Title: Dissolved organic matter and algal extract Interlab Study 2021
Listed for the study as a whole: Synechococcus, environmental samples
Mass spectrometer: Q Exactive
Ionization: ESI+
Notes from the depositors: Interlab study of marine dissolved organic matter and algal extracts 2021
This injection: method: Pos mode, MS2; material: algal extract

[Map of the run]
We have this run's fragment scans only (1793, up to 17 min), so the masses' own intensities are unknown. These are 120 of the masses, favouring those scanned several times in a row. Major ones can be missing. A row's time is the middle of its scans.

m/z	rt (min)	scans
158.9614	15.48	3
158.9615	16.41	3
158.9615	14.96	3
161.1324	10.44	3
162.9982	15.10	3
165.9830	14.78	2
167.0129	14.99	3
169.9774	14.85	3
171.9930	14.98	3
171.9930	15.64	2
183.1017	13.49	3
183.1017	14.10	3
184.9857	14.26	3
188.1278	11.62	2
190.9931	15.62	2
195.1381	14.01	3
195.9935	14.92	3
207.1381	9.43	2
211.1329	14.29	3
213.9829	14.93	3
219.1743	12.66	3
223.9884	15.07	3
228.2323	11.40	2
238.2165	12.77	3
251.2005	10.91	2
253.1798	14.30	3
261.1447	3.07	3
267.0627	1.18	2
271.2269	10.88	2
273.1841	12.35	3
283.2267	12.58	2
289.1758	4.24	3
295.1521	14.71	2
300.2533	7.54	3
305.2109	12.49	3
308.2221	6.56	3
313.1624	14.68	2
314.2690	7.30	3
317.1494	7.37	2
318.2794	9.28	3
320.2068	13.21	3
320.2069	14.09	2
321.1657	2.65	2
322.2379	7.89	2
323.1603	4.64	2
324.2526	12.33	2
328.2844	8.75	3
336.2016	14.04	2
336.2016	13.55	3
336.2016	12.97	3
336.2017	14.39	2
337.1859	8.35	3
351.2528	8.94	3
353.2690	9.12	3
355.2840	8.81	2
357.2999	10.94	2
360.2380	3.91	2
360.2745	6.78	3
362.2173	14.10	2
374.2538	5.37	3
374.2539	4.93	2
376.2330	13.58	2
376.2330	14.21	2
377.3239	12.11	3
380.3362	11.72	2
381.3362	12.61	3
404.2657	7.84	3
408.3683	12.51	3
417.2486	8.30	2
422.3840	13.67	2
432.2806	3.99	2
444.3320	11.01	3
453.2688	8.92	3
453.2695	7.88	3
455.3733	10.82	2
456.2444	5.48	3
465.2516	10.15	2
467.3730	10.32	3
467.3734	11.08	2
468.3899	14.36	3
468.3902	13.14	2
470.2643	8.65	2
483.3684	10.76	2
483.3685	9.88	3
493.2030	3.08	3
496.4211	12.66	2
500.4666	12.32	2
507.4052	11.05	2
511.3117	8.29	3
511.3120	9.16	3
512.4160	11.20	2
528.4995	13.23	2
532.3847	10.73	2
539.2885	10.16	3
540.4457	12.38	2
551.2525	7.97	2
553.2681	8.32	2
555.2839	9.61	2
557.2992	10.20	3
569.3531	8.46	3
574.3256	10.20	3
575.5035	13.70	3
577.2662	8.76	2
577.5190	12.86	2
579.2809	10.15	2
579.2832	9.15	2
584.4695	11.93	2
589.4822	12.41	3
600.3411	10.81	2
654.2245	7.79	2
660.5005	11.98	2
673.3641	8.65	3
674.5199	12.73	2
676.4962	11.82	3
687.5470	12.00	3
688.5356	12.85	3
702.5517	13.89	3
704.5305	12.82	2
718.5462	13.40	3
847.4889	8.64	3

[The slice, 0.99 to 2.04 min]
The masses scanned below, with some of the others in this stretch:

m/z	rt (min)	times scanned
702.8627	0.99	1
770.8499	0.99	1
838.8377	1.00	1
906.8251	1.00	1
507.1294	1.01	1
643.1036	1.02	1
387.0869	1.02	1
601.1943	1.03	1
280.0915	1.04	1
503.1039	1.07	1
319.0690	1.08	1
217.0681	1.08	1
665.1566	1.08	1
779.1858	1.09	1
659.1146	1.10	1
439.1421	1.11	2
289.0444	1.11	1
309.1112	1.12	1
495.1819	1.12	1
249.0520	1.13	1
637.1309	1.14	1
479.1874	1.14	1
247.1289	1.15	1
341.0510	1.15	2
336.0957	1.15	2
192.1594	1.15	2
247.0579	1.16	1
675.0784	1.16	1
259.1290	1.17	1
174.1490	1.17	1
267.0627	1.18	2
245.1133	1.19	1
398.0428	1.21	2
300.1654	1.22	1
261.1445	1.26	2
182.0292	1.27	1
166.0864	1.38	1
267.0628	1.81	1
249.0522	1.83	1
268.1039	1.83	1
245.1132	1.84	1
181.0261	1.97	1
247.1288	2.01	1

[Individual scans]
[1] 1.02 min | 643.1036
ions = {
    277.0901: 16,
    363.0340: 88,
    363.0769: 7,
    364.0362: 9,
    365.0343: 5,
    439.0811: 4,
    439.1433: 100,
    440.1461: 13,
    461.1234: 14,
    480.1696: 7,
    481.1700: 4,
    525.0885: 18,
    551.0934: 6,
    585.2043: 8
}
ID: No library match. Candidate ion formulas, none certain: C20H29N4O16P2+, score 0.30.

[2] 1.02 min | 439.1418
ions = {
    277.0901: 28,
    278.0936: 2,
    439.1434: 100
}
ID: Composition C15H28NaO13+; not identified further. Estimated probability 0.99. Class: Glycerolipids. Possibly formed in the source.
Annotated peaks:
277.0901: C9H18NaO8+
439.1434: C15H28NaO13+ (precursor)

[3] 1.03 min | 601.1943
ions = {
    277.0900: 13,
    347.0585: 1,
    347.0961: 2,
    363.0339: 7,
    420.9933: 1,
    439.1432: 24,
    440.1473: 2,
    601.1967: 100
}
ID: Composition C21H38NaO18+; not identified further.

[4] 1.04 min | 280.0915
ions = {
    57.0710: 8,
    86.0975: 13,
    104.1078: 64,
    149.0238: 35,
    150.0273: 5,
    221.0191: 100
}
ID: Glycero-3-phosphocholine, C[N+](C)(C)CCOP(=O)([O-])OCC(O)CO; C8H20NO6P, [M+Na]+. No standard was run. Estimated probability 0.94. Class: Glycerophospholipids.
Structure candidates for C8H20NO6P [M+Na]+, most likely first:
Glycero-3-phosphocholine, C[N+](C)(C)CCOP(=O)([O-])OCC(O)CO (94%)
none of these (6%)
Annotated peaks:
57.0710: C4H9+
86.0975: C5H12N+
104.1078: C5H14NO+ choline
221.0191: C5H11NaO6P+ (loss of C3H9N)

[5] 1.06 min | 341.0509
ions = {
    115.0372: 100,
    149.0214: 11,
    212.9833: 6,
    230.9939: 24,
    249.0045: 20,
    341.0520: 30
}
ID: Likely O=S(=O)(O)CC1OC(OCC(O)CO)C(O)C(O)C1O or a close isomer (C9H18O10S, [M+Na]+). Estimated probability 0.71. Class: Glycerolipids.
Annotated peaks:
115.0372: C3H8NaO3+
341.0520: C9H18NaO10S+ (precursor)

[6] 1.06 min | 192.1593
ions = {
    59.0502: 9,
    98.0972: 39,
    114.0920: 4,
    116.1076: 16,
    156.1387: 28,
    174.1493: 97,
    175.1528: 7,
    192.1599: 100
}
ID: Triisopropanolamine, C9H21NO3, [M+H]+, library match (level 2). SMILES CC(O)CN(CC(C)O)CC(C)O.
Annotated peaks:
59.0502: C3H7O+
98.0972: C6H12N+
114.0920: C6H12NO+
116.1076: C6H14NO+ (loss of C3H8O2)
156.1387: C9H18NO+ (loss of 2 H2O)
174.1493: C9H20NO2+ (loss of H2O)
192.1599: C9H22NO3+ (precursor)

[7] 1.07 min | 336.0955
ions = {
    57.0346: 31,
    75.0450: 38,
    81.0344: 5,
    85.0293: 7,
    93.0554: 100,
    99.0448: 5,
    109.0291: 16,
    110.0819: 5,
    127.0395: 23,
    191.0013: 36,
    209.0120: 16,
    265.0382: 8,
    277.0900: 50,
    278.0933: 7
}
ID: Appears at about the same time as scan 5, and together they fit one molecule, C9H18O10S, as [M+Na]+ there and [M+NH4]+ here. Tentatively O=S(=O)(O)CC1OC(OCC(O)CO)C(O)C(O)C1O or a related isomer (C9H18O10S, [M+NH4]+). Estimated probability 0.66. Class: Glycerolipids.
Annotated peaks:
57.0346: C3H5O+
75.0450: C3H7O2+
81.0344: C5H5O+
85.0293: C4H5O2+
93.0554: C3H9O3+
99.0448: C5H7O2+
109.0291: C6H5O2+
127.0395: C6H7O3+
191.0013: C6H7O5S+
209.0120: C6H9O6S+

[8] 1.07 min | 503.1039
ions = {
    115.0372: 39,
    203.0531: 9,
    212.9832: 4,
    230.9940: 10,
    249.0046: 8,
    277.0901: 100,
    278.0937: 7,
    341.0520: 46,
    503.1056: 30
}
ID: Ion C15H28NaO15S+, likely [M+Na]+ of C15H28O15S; structure open. Estimated probability 0.96. Class: Glycerolipids.
Annotated peaks:
115.0372: C3H8NaO3+
277.0901: C9H18NaO8+
503.1056: C15H28NaO15S+ (precursor)

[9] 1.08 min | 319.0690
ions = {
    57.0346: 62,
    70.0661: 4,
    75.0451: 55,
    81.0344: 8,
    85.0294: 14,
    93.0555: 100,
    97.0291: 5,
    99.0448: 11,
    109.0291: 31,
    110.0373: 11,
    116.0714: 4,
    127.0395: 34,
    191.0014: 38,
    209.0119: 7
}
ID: Appears at about the same time as scan 5, and together they fit one molecule, C9H18O10S, as [M+Na]+ there and [M+H]+ here. The ion is then C9H19O10S+.
Structure candidates for C9H18O10S [M+H]+, most likely first:
O=S(=O)(O)CC1OC(OCC(O)CO)C(O)C(O)C1O (48%)
O=S(=O)(O)CC1OC(OC(CO)CO)C(O)C(O)C1O (12%)
none of these (40%)
Annotated peaks:
57.0346: C3H5O+
75.0451: C3H7O2+
81.0344: C5H5O+
85.0294: C4H5O2+
93.0555: C3H9O3+
97.0291: C5H5O2+
99.0448: C5H7O2+
109.0291: C6H5O2+
110.0373: C6H6O2+•
127.0395: C6H7O3+
191.0014: C6H7O5S+
209.0119: C6H9O6S+

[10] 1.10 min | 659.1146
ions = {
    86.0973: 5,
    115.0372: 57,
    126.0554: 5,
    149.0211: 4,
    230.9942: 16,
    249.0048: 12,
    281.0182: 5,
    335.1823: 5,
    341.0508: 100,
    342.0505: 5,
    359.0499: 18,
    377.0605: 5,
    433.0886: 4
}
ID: Appears at about the same time as scan 5, and the two masses fit one molecule, C9H18O10S, as [M+Na]+ there and [2M+Na]+ here. That would make the ion C18H36NaO20S2+.
Annotated peaks:
115.0372: C3H8NaO3+
281.0182: C5H13O11S+
359.0499: C11H19O9S2+
377.0605: C11H21O10S2+

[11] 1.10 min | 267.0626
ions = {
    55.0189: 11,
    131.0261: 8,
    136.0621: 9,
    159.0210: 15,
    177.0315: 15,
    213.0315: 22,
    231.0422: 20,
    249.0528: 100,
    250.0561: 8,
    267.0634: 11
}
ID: Ion C9H16O7P+, likely [M+H]+ of C9H15O7P; structure open.

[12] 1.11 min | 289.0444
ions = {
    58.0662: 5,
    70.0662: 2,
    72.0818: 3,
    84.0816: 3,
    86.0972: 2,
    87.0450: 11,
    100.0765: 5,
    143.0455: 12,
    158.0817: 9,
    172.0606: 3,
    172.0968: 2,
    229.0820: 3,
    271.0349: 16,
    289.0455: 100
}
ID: Elutes with scan 11, and the two masses fit one molecule, C9H15O7P, as [M+H]+ there and [M+Na]+ here. Going by this scan only: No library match. Candidate ion formulas, none certain: C7H10N6O5P+, score 0.09. Losses from the precursor: H2O to 271.0349. By mass alone: 143.0455 C5H7N2O3+, 87.0450 C4H7O2+, 86.0972 C5H12N+, 84.0816 C5H10N+, 72.0818 C4H10N+, 70.0662 C4H8N+, 58.0662 C3H8N+. Often a marker: 84.0816 (lysine or pipecolate immonium); isomers are possible.

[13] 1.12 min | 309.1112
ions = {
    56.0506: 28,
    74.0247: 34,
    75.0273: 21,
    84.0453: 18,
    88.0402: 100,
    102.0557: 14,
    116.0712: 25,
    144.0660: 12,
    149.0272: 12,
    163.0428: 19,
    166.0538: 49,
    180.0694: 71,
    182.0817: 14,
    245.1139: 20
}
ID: Ion C11H21N2O6S+, likely [M+H]+ of C11H20N2O6S; structure open. Estimated probability 0.98. Class: Carboxylic acids and derivatives.
Annotated peaks:
56.0506: C3H6N+
74.0247: C2H4NO2+
75.0273: C3H7S+
84.0453: C4H6NO+
88.0402: C3H6NO2+
102.0557: C4H8NO2+
116.0712: C5H10NO2+
144.0660: C6H10NO3+
149.0272: C5H9O3S+
163.0428: C6H11O3S+
166.0538: C5H12NO3S+
180.0694: C6H14NO3S+
182.0817: C9H12NO3+
245.1139: C10H17N2O5+ (loss of CH4OS)

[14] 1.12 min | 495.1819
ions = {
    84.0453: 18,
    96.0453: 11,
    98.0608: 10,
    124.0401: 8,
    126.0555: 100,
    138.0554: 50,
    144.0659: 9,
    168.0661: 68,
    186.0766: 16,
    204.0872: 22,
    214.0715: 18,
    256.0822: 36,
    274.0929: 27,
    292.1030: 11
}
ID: Composition C19H31N2O13+; not identified further. Estimated probability 0.99. Class: Organooxygen compounds.
Annotated peaks:
84.0453: C4H6NO+
96.0453: C5H6NO+
98.0608: C5H8NO+
124.0401: C6H6NO2+
126.0555: C6H8NO2+
138.0554: C7H8NO2+
144.0659: C6H10NO3+
168.0661: C8H10NO3+
186.0766: C8H12NO4+
204.0872: C8H14NO5+
214.0715: C9H12NO5+
256.0822: C11H14NO6+
274.0929: C11H16NO7+

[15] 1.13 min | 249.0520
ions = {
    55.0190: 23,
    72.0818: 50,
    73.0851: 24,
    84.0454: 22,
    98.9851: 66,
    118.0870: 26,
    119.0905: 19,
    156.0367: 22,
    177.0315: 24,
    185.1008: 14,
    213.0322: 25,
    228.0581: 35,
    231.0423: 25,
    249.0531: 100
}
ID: Tentative composition C9H14O6P+. Another ion of the same compound would help confirm this.

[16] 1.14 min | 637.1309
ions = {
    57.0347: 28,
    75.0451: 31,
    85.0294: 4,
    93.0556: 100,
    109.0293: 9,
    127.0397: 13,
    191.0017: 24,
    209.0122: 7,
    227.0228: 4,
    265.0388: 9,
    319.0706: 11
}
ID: Composition C18H37O20S2+; not identified further. Estimated probability 0.98. Class: Glycerolipids.
Annotated peaks:
57.0347: C3H5O+
75.0451: C3H7O2+
85.0294: C4H5O2+
93.0556: C3H9O3+
109.0293: C6H5O2+
127.0397: C6H7O3+
191.0017: C6H7O5S+
209.0122: C6H9O6S+
227.0228: C6H11O7S+
265.0388: C9H13O7S+
319.0706: C9H19O10S+

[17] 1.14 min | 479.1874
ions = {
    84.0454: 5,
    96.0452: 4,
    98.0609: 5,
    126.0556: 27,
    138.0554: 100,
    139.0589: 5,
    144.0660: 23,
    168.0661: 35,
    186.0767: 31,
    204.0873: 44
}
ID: Likely (NAG)(NAM)-None, CC(=O)NC1C(OC2C(CO)OC(O)C(NC(C)=O)C2OC(C)C(=O)O)OC(CO)C(O)C1O or a close isomer (C19H32N2O13, [M+H-H2O]+). Estimated probability 0.82. Class: Organooxygen compounds.
Structure candidates, most likely first:
(NAG)(NAM)-None, CC(=O)NC1C(OC2C(CO)OC(O)C(NC(C)=O)C2OC(C)C(=O)O)OC(CO)C(O)C1O as [M+H-H2O]+ (48%)
(NAG)(anNAM)-None, CC(=O)NC1C(OC2C3COC(O3)C(NC(C)=O)C2OC(C)C(=O)O)OC(CO)C(O)C1O as [M+H]+ (7%)
beta-MurNAc-(1->4)-GlcpNAc, CC(=O)NC1C(O)OC(CO)C(OC2OC(CO)C(O)C(OC(C)C(=O)O)C2NC(C)=O)C1O as [M+H-H2O]+ (7%)
CC(=O)NC1C(OC(=O)C(C)OC2C(O)C(CO)OC(O)C2NC(C)=O)OC(CO)C(O)C1O as [M+H-H2O]+ (3%)
none of these (35%)
Annotated peaks:
84.0454: C4H6NO+
96.0452: C5H6NO+
98.0609: C5H8NO+
126.0556: C6H8NO2+
138.0554: C7H8NO2+
144.0660: C6H10NO3+
168.0661: C8H10NO3+
186.0767: C8H12NO4+
204.0873: C8H14NO5+

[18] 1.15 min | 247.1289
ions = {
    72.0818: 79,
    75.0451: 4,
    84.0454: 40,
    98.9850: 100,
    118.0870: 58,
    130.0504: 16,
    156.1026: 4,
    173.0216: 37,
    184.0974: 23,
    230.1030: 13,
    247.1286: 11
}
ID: Ion C10H19N2O5+, likely [M+H]+ of C10H18N2O5; structure open. Estimated probability 0.99. Class: Carboxylic acids and derivatives.
Structure candidates for C10H18N2O5 [M+H]+, most likely first:
gamma-glutamylvaline, CC(C)C(NC(=O)CCC(N)C(=O)O)C(=O)O (32%)
2-amino-5-[[(1S)-1-carboxybutyl]amino]-5-oxopentanoic acid, CCCC(NC(=O)CCC(N)C(=O)O)C(=O)O (9%)
none of these (59%)
Annotated peaks:
72.0818: C4H10N+
75.0451: C3H7O2+
84.0454: C4H6NO+
118.0870: C5H12NO2+
130.0504: C5H8NO3+
156.1026: C8H14NO2+ (loss of C2H5NO3)
184.0974: C9H14NO3+ (loss of CH5NO2)
230.1030: C10H16NO5+ (loss of NH3)
247.1286: C10H19N2O5+ (precursor)

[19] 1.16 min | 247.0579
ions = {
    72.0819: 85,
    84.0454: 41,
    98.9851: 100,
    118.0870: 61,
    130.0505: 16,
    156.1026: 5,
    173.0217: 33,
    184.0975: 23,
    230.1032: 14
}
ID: [M+H]+ of C6H15O8P; best candidate, uncertain: glycero-3-phospho-(1'-glycerol), O=P(O)(OCC(O)CO)OCC(O)CO. Much of the strong signal is not assigned to this ion.

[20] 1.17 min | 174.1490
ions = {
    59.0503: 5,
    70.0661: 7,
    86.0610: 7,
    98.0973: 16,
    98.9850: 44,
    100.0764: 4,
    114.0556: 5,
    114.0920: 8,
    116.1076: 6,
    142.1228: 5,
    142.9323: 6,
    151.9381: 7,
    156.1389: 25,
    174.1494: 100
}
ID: Elutes with scan 6, and the two masses fit one molecule, C9H21NO3, as [M+H]+ there and [M+H-H2O]+ here. That would make the ion C9H20NO2+.
Structure candidates for C9H21NO3 [M+H-H2O]+, most likely first:
Triisopropanolamine, CC(O)CN(CC(C)O)CC(C)O (28%)
none of these (72%)
Annotated peaks:
59.0503: C3H7O+
70.0661: C4H8N+
86.0610: C4H8NO+ (loss of C5H12O)
98.0973: C6H12N+ (loss of C3H8O2)
100.0764: C5H10NO+ (loss of C4H10O)
114.0920: C6H12NO+ (loss of C3H8O)
116.1076: C6H14NO+ (loss of C3H6O)
142.1228: C8H16NO+ (loss of CH4O)
156.1389: C9H18NO+ (loss of H2O)
174.1494: C9H20NO2+ (precursor)

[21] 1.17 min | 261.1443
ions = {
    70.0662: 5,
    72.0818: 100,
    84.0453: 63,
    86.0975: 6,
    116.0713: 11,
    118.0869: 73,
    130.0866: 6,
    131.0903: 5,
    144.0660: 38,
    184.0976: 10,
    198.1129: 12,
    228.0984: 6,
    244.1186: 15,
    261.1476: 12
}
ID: Ion C11H21N2O5+, likely [M+H]+ of C11H20N2O5; structure open. Estimated probability 0.97. Class: Carboxylic acids and derivatives.
Structure candidates for C11H20N2O5 [M+H]+, most likely first:
COC(=O)C(N)CCC(=O)NC(C(=O)O)C(C)C (in silico) (12%)
none of these (88%)
Annotated peaks:
70.0662: C4H8N+
72.0818: C4H10N+
84.0453: C4H6NO+
86.0975: C5H12N+
116.0713: C5H10NO2+
118.0869: C5H12NO2+
130.0866: C6H12NO2+
144.0660: C6H10NO3+
184.0976: C9H14NO3+ (loss of C2H7NO2)
198.1129: C10H16NO3+ (loss of CH5NO2)
244.1186: C11H18NO5+ (loss of NH3)
261.1476: C11H21N2O5+ (precursor)

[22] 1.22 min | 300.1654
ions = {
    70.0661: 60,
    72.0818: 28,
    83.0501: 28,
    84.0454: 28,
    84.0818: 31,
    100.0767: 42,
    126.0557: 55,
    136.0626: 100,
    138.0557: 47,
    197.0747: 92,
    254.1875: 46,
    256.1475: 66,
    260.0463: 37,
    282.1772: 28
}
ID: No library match. No formula scored well. By mass alone: 138.0557 C7H8NO2+, 126.0557 C6H8NO2+, 100.0767 C5H10NO+, 84.0818 C5H10N+, 84.0454 C4H6NO+, 83.0501 C5H7O+, 72.0818 C4H10N+, 70.0661 C4H8N+. Often a marker: 84.0818 (lysine or pipecolate immonium), 84.0454 (glutamate or glutamine fragment), 70.0661 (proline immonium); isomers are possible.

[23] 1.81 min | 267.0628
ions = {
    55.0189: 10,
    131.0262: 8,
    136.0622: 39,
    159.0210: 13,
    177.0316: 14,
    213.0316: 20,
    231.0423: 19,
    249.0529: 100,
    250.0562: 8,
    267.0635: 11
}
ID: Ion C9H16O7P+, likely [M+H]+ of C9H15O7P; structure open. Estimated probability 0.85. Class: Carboxylic acids and derivatives.
Structure candidates for C9H15O7P [M+H]+, most likely first:
3-[bis(2-carboxyethyl)phosphoryl]propanoic acid, O=C(O)CCP(=O)(CCC(=O)O)CCC(=O)O (33%)
none of these (67%)
Annotated peaks:
55.0189: C3H3O+
159.0210: C6H8O3P+
177.0316: C6H10O4P+ (loss of C3H6O3)
213.0316: C9H10O4P+ (loss of 3 H2O)
231.0423: C9H12O5P+ (loss of 2 H2O)
249.0529: C9H14O6P+ (loss of H2O)
267.0635: C9H16O7P+ (precursor)

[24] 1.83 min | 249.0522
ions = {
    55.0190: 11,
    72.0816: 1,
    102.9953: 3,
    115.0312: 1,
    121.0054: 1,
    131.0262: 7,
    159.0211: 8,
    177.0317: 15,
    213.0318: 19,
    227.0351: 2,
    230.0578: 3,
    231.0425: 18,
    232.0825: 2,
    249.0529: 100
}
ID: Comes out with scan 23, and together they fit one molecule, C9H15O7P, as [M+H]+ there and [M+H-H2O]+ here. The ion is then C9H14O6P+.
Annotated peaks:
55.0190: C3H3O+
121.0054: C3H6O3P+
159.0211: C6H8O3P+ (loss of C3H6O3)
177.0317: C6H10O4P+ (loss of C3H4O2)
213.0318: C9H10O4P+ (loss of 2 H2O)
231.0425: C9H12O5P+ (loss of H2O)
249.0529: C9H14O6P+ (precursor)

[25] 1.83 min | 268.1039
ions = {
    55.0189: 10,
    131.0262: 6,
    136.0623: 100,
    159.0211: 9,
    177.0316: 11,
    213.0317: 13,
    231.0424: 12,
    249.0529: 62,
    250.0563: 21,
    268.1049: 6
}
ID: Tentatively Adenosine, Nc1ncnc2c1ncn2C1OC(CO)C(O)C1O or a related isomer (C10H13N5O4, [M+H]+). Estimated probability 0.60.
Structure candidates for C10H13N5O4 [M+H]+, most likely first:
Adenosine, Nc1ncnc2c1ncn2C1OC(CO)C(O)C1O (39%)
2-(hydroxymethyl)-5-(2-imino-1H-purin-9-yl)oxolane-3,4-diol, N=c1nc2c(c[nH]1)ncn2C1OC(CO)C(O)C1O (9%)
2-(6-aminopurin-9-yl)oxane-3,4,5-triol, Nc1ncnc2c1ncn2C1OCC(O)C(O)C1O (5%)
none of these (47%)
Annotated peaks:
55.0189: C3H3O+
136.0623: C5H6N5+
177.0316: C8H5N2O3+ (loss of C2H9N3O)
268.1049: C10H14N5O4+ (precursor)

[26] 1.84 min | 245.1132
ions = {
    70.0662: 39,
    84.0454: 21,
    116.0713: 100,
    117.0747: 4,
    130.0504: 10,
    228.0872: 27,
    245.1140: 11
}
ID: Tentatively gamma-Glutamylproline, NC(CCC(=O)N1CCCC1C(=O)O)C(=O)O or a related isomer (C10H16N2O5, [M+H]+). Estimated probability 0.52. Class: Carboxylic acids and derivatives.
Structure candidates for C10H16N2O5 [M+H]+, most likely first:
gamma-Glutamylproline, NC(CCC(=O)N1CCCC1C(=O)O)C(=O)O (37%)
Glu-Pro, NC(CCC(=O)O)C(=O)N1CCCC1C(=O)O (4%)
none of these (59%)
Annotated peaks:
70.0662: C4H8N+
84.0454: C4H6NO+
116.0713: C5H10NO2+
130.0504: C5H8NO3+
228.0872: C10H14NO5+ (loss of NH3)
245.1140: C10H17N2O5+ (precursor)

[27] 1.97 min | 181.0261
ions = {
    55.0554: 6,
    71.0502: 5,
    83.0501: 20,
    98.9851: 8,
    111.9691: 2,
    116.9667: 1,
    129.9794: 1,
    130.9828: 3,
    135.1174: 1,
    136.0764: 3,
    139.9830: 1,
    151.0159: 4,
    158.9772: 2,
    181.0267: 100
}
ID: Tentative composition C5H10O5P+. Estimated probability 0.63.
Annotated peaks:
55.0554: C4H7+
71.0502: C4H7O+
83.0501: C5H7O+ (loss of H3PO4)
98.9851: H4O4P+ (loss of C5H6O)
151.0159: C4H8O4P+ (loss of CH2O)
181.0267: C5H10O5P+ (precursor)

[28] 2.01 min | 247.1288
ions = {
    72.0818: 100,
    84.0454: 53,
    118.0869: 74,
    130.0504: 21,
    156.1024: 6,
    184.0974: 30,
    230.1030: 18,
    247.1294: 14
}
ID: Likely gamma-glutamylvaline, CC(C)C(NC(=O)CCC(N)C(=O)O)C(=O)O (C10H18N2O5, [M+H]+). Estimated probability 0.71. Class: Carboxylic acids and derivatives.
Structure candidates for C10H18N2O5 [M+H]+, most likely first:
gamma-glutamylvaline, CC(C)C(NC(=O)CCC(N)C(=O)O)C(=O)O (71%)
2-amino-5-[[(1S)-1-carboxybutyl]amino]-5-oxopentanoic acid, CCCC(NC(=O)CCC(N)C(=O)O)C(=O)O (4%)
none of these (25%)
Annotated peaks:
72.0818: C4H10N+ valine immonium
84.0454: C4H6NO+
118.0869: C5H12NO2+
130.0504: C5H8NO3+
156.1024: C8H14NO2+ (loss of C2H5NO3)
184.0974: C9H14NO3+ (loss of CH5NO2)
230.1030: C10H16NO5+ (loss of NH3)
247.1294: C10H19N2O5+ (precursor)

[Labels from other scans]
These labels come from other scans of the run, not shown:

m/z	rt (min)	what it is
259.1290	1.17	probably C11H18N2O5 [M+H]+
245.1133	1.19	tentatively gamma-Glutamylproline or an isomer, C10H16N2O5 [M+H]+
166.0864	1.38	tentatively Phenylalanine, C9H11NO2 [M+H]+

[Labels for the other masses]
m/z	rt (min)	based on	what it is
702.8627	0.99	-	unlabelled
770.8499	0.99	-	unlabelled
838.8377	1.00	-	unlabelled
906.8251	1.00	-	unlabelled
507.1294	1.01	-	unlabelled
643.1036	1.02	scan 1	unlabelled
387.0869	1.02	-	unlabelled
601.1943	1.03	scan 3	probably C21H38NaO18+
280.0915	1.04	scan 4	Glycero-3-phosphocholine, C8H20NO6P [M+Na]+
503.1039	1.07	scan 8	probably C15H28O15S [M+Na]+
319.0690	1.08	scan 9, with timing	probably [M+H]+ of the molecule that gives 341.0510 (likely O=S(=O)(O)CC1OC(OCC(O)CO)C(O)C(O)C1O or an isomer)
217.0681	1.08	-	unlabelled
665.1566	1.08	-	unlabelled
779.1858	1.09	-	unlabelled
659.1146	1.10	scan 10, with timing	probably [2M+Na]+ of the molecule that gives 341.0510 (likely O=S(=O)(O)CC1OC(OCC(O)CO)C(O)C(O)C1O or an isomer)
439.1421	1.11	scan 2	C15H28NaO13+
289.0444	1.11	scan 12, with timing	probably [M+Na]+ of the molecule that gives 267.0627 (C9H15O7P)
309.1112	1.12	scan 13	probably C11H20N2O6S [M+H]+
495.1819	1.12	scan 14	C19H31N2O13+
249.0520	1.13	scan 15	tentatively C9H14O6P+
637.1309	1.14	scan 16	C18H37O20S2+
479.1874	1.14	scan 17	likely (NAG)(NAM)-None or an isomer, C19H32N2O13 [M+H-H2O]+
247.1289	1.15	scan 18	probably C10H18N2O5 [M+H]+
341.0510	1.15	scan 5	likely O=S(=O)(O)CC1OC(OCC(O)CO)C(O)C(O)C1O or an isomer, C9H18O10S [M+Na]+
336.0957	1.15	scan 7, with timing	probably [M+NH4]+ of the molecule that gives 341.0510 (likely O=S(=O)(O)CC1OC(OCC(O)CO)C(O)C(O)C1O or an isomer)
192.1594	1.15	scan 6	putatively Triisopropanolamine, C9H21NO3 [M+H]+, usually a lab contaminant
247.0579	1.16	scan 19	tentatively glycero-3-phospho-(1'-glycerol), C6H15O8P [M+H]+ (the spectrum may be mixed)
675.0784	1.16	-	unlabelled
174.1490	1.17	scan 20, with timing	probably [M+H-H2O]+ of the molecule that gives 192.1594 (putatively Triisopropanolamine), usually a lab contaminant
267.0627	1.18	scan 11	probably C9H15O7P [M+H]+
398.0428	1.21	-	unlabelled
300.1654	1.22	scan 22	unlabelled
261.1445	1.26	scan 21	probably C11H20N2O5 [M+H]+
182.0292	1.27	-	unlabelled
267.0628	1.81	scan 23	probably C9H15O7P [M+H]+
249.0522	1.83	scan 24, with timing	probably [M+H-H2O]+ of the molecule that gives 267.0628 (C9H15O7P)
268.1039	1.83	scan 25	tentatively Adenosine or an isomer, C10H13N5O4 [M+H]+
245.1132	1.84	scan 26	tentatively gamma-Glutamylproline or an isomer, C10H16N2O5 [M+H]+
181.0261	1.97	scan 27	tentatively C5H10O5P+
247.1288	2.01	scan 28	likely gamma-glutamylvaline, C10H18N2O5 [M+H]+

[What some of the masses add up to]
- At 1.15 min, 4 masses probably come from one molecule, likely O=S(=O)(O)CC1OC(OCC(O)CO)C(O)C(O)C1O or an isomer (C9H18O10S): 341.0510 [M+Na]+, 319.0690 [M+H]+, 336.0957 [M+NH4]+ and 659.1146 [2M+Na]+.
- At 1.15 min, 2 masses probably come from one molecule, putatively Triisopropanolamine (C9H21NO3), usually a lab contaminant: 192.1594 [M+H]+ and 174.1490 [M+H-H2O]+.
- At 1.18 min, 2 masses probably come from one molecule, C9H15O7P: 267.0627 [M+H]+ and 289.0444 [M+Na]+.
- At 1.81 min, 2 masses probably come from one molecule, C9H15O7P: 267.0628 [M+H]+ and 249.0522 [M+H-H2O]+.